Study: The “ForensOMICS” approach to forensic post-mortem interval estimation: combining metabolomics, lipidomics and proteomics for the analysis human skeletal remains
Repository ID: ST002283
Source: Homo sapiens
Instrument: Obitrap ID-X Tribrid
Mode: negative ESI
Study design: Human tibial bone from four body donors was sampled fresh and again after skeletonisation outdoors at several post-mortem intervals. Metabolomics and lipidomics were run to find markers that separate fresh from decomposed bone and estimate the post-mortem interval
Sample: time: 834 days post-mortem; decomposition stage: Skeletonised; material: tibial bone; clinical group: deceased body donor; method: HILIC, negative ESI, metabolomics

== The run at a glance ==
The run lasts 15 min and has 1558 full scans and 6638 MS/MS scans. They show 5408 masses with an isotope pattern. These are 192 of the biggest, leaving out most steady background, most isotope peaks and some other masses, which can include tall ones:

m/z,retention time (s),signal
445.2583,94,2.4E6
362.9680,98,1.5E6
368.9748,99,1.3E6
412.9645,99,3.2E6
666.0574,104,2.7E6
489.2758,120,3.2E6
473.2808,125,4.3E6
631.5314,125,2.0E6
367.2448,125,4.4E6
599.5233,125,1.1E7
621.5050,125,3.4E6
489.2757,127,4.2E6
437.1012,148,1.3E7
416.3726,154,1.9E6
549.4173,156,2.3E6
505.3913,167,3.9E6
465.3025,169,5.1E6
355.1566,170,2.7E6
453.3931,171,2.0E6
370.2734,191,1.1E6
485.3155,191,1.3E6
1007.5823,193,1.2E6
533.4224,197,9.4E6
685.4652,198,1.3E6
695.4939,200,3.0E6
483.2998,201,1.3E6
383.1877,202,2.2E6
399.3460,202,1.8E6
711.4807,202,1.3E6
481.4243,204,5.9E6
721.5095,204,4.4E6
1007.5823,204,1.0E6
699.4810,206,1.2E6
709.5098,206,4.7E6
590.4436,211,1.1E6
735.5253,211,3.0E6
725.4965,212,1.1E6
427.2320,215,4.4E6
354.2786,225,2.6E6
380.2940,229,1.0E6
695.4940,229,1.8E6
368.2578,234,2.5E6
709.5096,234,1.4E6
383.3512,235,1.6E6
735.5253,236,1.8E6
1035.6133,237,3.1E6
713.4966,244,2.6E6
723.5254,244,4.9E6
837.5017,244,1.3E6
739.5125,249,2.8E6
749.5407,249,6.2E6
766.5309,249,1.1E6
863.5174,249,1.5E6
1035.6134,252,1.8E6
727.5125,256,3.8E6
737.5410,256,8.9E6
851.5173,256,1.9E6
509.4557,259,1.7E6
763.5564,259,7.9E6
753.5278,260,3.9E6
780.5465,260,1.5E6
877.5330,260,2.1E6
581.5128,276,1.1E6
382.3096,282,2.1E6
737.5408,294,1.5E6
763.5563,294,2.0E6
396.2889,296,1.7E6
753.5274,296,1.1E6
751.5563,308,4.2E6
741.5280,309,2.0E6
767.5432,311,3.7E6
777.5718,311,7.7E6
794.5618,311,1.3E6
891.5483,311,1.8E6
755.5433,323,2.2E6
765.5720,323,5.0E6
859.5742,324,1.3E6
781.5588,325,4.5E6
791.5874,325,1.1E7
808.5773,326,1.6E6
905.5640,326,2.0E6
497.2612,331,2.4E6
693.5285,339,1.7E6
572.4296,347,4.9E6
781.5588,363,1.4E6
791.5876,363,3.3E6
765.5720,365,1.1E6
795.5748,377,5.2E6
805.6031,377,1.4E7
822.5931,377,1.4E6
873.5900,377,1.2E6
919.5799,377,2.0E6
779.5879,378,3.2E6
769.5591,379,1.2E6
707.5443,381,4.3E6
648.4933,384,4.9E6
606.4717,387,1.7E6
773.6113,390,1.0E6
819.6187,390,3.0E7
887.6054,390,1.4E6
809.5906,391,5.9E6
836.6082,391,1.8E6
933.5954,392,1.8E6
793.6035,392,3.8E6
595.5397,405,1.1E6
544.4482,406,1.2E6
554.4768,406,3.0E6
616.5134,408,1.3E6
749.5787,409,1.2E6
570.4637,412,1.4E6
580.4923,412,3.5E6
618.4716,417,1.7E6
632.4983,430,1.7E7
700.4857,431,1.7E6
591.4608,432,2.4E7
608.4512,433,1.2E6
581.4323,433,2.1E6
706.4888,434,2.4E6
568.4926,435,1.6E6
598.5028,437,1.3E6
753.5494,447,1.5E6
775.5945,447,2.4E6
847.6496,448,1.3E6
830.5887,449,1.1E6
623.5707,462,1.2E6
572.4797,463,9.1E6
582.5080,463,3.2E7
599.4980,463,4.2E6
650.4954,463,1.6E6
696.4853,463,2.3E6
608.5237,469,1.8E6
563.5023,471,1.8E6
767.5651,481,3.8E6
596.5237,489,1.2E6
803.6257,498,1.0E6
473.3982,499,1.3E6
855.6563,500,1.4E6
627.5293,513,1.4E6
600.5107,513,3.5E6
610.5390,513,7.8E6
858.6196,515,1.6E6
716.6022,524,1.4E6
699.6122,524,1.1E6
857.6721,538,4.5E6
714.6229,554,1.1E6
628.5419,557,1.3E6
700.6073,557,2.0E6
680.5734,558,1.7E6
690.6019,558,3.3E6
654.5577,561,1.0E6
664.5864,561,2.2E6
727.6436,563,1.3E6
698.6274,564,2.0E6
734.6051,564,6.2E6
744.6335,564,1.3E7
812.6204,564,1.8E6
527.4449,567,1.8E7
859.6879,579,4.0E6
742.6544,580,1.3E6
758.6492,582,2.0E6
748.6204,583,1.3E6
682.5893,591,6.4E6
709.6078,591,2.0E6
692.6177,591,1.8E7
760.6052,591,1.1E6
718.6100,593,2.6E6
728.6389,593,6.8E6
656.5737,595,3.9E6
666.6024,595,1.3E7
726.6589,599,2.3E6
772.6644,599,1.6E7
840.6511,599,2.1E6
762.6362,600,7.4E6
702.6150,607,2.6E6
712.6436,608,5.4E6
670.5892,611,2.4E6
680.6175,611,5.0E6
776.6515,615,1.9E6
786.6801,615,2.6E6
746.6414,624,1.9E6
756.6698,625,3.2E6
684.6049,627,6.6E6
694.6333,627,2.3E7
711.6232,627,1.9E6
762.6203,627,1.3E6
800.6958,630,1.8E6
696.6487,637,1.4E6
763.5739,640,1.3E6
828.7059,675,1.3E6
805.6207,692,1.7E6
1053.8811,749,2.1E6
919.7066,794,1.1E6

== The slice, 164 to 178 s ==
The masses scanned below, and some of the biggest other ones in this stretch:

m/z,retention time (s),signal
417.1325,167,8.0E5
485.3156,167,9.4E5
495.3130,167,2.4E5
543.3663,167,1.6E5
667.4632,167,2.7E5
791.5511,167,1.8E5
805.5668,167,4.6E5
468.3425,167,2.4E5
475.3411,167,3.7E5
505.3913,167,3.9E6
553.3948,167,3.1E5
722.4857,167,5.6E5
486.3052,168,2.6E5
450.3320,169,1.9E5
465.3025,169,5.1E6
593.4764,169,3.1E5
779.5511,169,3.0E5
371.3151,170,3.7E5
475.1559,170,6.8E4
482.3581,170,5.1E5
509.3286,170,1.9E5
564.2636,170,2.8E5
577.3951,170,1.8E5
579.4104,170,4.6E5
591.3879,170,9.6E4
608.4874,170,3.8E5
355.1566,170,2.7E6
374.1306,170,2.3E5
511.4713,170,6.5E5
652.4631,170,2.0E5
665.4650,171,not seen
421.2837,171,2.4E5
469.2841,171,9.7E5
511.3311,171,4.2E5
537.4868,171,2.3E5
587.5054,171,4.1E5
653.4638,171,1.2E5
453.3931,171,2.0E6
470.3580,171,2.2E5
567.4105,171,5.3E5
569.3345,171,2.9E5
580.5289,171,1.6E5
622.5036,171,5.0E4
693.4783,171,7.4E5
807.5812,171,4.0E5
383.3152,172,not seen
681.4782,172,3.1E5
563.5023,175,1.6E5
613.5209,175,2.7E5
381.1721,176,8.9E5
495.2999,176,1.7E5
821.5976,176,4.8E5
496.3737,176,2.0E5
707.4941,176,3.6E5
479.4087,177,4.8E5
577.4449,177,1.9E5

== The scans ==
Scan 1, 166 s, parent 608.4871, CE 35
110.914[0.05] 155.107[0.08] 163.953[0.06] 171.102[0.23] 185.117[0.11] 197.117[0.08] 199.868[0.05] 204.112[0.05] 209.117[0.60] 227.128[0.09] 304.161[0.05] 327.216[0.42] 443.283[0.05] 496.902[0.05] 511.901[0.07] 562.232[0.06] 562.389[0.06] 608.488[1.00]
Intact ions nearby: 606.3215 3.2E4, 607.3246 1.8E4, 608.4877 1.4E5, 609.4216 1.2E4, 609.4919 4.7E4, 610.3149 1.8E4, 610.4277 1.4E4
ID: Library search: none. Ranked ion formulas (unconfirmed): C36H66NO6- 0.70. Top candidate: [M-H]- of C36H67NO6. If C36H66NO6-: assigned ions: 327.216 C18H31O5-, 227.128 C12H19O4-, 209.117 C12H17O3-, 197.117 C11H17O3-, 185.117 C10H17O3-, 171.102 C9H15O3-, 155.107 C9H15O2-.

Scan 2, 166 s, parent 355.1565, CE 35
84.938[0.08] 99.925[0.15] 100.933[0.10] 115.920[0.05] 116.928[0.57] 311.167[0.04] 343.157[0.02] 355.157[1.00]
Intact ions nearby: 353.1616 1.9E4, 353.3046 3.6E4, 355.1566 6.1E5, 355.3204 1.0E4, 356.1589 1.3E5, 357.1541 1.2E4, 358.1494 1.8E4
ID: Reads as iron adduct ion (FeC17H31O4-).

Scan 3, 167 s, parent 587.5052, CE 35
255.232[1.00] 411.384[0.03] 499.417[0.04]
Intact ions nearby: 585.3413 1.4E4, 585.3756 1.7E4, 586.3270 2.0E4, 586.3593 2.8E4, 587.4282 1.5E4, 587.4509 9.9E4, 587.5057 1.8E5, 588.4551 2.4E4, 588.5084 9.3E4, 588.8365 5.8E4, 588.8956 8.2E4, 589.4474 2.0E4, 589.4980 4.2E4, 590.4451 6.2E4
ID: Best ion formula, uncertain: C38H67O4-. This scan alone may not settle the call.
Peak formulas, by exact mass:
- 255.232: C16H31O2-
- 499.417: C33H55O3- (loss of C5H12O)

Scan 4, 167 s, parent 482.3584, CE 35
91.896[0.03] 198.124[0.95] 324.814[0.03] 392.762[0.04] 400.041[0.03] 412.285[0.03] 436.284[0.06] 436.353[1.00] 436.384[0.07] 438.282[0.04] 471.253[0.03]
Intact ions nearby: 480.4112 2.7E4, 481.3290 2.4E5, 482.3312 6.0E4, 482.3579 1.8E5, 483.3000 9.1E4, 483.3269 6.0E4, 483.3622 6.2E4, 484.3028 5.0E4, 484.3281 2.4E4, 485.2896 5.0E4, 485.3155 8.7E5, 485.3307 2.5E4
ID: Best ion formula, uncertain: C26H48N3O5-.
Peak formulas, by exact mass:
- 198.124: C9H16N3O2-
- 436.353: C25H46N3O3- (loss of CH2O2)

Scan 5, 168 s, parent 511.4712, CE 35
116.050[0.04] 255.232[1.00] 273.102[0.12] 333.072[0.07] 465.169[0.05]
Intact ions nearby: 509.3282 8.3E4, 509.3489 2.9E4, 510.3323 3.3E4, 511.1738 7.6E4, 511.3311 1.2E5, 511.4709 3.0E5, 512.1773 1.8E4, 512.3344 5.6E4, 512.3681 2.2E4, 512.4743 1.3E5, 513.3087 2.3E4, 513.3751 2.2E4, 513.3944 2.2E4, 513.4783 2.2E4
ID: Composition C32H63O4-; not identified further.
Peak formulas, by exact mass:
- 255.232: C16H31O2-

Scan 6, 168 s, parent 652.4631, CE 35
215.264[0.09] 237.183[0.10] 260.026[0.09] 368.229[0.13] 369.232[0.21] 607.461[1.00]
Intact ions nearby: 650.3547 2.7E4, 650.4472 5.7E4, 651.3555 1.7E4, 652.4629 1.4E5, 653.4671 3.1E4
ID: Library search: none. Ranked ion formulas (unconfirmed): C33H66NO11- 0.16.

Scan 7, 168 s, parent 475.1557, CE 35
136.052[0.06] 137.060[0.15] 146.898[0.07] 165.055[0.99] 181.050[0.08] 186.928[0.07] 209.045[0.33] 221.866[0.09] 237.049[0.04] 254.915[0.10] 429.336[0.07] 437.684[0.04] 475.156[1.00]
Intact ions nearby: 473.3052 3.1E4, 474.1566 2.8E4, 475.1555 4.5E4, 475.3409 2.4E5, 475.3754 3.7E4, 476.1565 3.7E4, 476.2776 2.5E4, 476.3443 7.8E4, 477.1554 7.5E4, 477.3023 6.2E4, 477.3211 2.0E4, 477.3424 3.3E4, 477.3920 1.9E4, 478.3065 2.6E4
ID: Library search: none. No confident formula. The spectrum may be mixed.

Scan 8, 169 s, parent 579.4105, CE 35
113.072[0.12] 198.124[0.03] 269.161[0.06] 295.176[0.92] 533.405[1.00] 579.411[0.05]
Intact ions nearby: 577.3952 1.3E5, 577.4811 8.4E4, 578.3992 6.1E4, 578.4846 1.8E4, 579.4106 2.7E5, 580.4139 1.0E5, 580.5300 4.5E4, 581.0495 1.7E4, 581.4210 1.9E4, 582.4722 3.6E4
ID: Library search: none. Ranked ion formulas (unconfirmed): C31H55N4O6- 0.26. Mass differences fit CH2O2 to 533.405.

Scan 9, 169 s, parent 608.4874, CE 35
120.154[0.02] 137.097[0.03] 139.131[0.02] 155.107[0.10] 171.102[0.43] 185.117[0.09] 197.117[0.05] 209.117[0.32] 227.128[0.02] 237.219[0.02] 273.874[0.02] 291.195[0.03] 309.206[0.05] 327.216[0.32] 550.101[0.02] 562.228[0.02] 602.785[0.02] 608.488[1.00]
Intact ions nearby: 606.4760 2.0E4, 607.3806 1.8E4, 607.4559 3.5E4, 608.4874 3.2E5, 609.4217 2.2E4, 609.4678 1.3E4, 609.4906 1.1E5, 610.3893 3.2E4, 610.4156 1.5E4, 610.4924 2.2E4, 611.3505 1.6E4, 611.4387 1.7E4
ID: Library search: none. Ranked ion formulas (unconfirmed): C36H66NO6- 0.76. If C36H66NO6-: peaks explained: 327.216 C18H31O5-, 309.206 C18H29O4-, 291.195 C18H27O3-, 227.128 C12H19O4-, 209.117 C12H17O3-, 197.117 C11H17O3-, 185.117 C10H17O3-, 171.102 C9H15O3-, 155.107 C9H15O2-, 137.097 C9H13O-.

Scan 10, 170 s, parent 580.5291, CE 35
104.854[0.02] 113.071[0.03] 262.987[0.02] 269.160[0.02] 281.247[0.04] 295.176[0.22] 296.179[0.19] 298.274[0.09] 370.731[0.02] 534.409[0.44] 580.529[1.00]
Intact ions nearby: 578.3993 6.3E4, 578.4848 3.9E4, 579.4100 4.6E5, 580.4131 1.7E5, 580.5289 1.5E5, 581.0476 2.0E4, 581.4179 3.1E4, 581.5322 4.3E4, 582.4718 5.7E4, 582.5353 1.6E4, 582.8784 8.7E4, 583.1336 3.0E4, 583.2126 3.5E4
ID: Best ion formula, uncertain: C36H70NO4-. This scan alone may not settle the call. The spectrum may be mixed.

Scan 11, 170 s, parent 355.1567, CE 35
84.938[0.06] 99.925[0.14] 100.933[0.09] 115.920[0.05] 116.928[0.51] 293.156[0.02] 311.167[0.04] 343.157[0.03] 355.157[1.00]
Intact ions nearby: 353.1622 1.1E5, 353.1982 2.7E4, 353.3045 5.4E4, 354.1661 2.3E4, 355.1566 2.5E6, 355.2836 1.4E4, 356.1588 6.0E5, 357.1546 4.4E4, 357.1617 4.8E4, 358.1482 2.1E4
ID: Reads as iron adduct ion (FeC17H31O4-).

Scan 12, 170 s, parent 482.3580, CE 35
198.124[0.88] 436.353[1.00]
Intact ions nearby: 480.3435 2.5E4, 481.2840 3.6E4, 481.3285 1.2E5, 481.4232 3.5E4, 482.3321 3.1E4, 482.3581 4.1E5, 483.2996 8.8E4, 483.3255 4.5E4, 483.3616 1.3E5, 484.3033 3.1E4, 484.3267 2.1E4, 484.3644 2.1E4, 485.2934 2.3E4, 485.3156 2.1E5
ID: Best ion formula, uncertain: C26H48N3O5-.
Peak formulas, by exact mass:
- 198.124: C9H16N3O2-
- 436.353: C25H46N3O3- (loss of CH2O2)

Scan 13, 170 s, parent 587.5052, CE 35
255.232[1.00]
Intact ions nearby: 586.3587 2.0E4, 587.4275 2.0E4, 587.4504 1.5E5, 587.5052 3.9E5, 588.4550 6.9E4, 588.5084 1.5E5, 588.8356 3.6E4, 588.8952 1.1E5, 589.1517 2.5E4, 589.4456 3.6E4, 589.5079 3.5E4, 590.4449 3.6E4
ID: Best ion formula, uncertain: C38H67O4-.
Peak formulas, by exact mass:
- 255.232: C16H31O2-

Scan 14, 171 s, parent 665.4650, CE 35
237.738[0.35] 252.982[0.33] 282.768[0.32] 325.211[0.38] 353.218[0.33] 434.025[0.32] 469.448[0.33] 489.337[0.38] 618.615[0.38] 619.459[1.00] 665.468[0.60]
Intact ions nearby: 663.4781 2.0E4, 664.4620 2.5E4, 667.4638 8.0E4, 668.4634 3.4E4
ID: Best ion formula, uncertain: C38H65O9-. This scan alone may not settle the call.

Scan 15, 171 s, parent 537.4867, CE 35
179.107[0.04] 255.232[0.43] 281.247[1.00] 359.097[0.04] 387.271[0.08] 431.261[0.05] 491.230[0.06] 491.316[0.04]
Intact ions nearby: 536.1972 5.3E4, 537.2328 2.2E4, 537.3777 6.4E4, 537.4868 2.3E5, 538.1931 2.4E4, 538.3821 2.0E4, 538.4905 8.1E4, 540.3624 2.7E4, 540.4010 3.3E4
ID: Composition C34H65O4-; not identified further. Likely class: Fatty Acyls.
Peak formulas, by exact mass:
- 255.232: C16H31O2-
- 281.247: C18H33O2-

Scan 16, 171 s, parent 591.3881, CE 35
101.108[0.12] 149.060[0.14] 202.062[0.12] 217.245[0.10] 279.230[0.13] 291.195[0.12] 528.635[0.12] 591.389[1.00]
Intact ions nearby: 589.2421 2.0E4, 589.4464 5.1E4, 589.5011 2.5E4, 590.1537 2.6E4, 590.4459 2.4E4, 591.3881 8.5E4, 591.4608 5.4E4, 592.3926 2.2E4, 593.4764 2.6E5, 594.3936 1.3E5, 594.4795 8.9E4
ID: Best ion formula, uncertain: C34H55O8-. This scan alone may not settle the call.
Peak formulas, by exact mass:
- 149.060: C9H9O2-
- 279.230: C18H31O2-
- 291.195: C18H27O3-
- 591.389: C34H55O8- (precursor)

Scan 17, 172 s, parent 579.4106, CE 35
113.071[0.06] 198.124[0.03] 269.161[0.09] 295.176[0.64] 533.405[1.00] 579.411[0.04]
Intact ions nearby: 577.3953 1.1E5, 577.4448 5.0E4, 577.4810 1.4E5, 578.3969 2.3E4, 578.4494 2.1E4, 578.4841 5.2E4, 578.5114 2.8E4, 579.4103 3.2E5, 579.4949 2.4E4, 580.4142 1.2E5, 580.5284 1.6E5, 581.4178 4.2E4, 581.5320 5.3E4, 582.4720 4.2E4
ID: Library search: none. Ranked ion formulas (unconfirmed): C31H55N4O6- 0.26. Mass differences fit CH2O2 to 533.405.

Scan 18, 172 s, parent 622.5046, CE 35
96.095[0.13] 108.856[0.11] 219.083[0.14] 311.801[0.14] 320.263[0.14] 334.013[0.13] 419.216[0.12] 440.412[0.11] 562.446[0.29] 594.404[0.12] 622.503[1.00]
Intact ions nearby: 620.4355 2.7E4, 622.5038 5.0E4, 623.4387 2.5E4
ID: Best ion formula, uncertain: C37H68NO6-. This scan alone may not settle the call.

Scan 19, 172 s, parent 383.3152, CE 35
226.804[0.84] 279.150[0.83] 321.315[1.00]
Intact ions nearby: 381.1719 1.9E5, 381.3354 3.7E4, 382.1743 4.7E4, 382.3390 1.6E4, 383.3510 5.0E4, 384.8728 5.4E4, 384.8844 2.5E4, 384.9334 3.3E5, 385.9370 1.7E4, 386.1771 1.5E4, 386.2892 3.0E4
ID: Best ion formula, uncertain: C23H43O4-.

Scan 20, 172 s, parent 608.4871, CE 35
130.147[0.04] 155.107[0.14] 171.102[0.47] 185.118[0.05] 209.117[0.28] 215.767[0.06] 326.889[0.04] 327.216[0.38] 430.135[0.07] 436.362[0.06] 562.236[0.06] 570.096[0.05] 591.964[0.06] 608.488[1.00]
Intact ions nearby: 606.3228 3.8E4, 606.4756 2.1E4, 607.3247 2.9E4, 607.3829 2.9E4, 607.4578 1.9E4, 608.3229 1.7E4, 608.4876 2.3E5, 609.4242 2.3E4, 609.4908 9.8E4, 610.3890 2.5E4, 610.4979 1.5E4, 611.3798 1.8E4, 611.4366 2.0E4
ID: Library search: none. Ranked ion formulas (unconfirmed): C36H66NO6- 0.67. Top candidate: [M-H]- of C36H67NO6. If C36H66NO6-: fragment formulas: 436.362 C23H50NO6-, 327.216 C18H31O5-, 209.117 C12H17O3-, 185.118 C10H17O3-, 171.102 C9H15O3-, 155.107 C9H15O2-.

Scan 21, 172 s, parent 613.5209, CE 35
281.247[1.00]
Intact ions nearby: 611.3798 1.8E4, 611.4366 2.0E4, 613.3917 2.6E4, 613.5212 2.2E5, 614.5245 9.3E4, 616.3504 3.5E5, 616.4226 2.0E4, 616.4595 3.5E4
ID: Best ion formula, uncertain: C40H69O4-.
Peak formulas, by exact mass:
- 281.247: C18H33O2-

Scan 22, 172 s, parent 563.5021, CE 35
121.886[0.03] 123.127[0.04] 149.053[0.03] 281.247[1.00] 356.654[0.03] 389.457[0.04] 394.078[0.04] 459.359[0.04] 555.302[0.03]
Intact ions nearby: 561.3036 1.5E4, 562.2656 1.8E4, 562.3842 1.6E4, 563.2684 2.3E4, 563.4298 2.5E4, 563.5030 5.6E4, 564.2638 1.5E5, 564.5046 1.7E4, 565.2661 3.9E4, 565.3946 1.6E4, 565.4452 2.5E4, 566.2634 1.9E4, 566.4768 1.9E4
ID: Best ion formula, uncertain: C36H67O4-.
Peak formulas, by exact mass:
- 281.247: C18H33O2-

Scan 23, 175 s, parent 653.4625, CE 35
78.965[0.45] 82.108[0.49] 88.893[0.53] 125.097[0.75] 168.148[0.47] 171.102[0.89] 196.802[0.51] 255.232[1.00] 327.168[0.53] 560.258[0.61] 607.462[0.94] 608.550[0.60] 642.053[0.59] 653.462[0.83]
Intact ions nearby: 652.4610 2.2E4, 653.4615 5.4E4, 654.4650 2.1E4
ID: Composition C37H65O9-; not identified further. This scan alone may not settle the call.

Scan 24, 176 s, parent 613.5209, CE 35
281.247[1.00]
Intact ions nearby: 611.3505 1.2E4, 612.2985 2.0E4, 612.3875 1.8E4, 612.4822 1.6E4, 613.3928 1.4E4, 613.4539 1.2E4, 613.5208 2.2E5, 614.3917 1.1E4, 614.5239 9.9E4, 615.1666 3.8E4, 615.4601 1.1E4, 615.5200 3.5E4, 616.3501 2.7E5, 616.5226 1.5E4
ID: Best ion formula, uncertain: C40H69O4-.
Peak formulas, by exact mass:
- 281.247: C18H33O2-

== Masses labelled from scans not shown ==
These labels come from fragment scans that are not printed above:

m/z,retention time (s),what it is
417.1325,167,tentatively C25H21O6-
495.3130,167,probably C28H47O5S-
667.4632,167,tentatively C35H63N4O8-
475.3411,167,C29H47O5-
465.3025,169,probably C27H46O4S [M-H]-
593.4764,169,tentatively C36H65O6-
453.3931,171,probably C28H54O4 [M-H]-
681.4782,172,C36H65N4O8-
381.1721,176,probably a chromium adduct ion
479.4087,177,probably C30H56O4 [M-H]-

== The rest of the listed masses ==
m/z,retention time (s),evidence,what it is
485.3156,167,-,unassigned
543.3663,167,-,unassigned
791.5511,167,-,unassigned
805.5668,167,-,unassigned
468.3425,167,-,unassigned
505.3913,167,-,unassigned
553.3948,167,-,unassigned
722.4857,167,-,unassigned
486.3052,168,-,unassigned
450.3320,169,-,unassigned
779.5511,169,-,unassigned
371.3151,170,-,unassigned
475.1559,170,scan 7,unassigned
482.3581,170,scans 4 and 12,tentatively C26H48N3O5-
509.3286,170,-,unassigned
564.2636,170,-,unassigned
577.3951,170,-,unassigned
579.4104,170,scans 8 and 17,unassigned
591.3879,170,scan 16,tentatively C34H55O8-
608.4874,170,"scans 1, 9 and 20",unassigned
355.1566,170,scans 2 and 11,probably an iron adduct ion
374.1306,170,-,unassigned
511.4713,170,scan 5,C32H63O4-
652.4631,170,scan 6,unassigned
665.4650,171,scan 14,"tentatively C38H65O9- (not in the survey scan, so doubtful)"
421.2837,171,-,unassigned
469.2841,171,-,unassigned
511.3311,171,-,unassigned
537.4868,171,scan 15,C34H65O4-
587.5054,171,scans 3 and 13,tentatively C38H67O4-
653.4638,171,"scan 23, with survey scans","probably an isotope peak of 652.4631, and not the ion that its scan alone suggests"
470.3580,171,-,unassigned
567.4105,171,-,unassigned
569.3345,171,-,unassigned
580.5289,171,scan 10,tentatively C36H70NO4- (the spectrum may be mixed)
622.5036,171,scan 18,tentatively C37H68NO6-
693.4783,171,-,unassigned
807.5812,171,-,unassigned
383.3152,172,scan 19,"tentatively C23H43O4- (not in the survey scan, so doubtful)"
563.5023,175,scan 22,tentatively C36H67O4-
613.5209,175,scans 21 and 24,tentatively C40H69O4-
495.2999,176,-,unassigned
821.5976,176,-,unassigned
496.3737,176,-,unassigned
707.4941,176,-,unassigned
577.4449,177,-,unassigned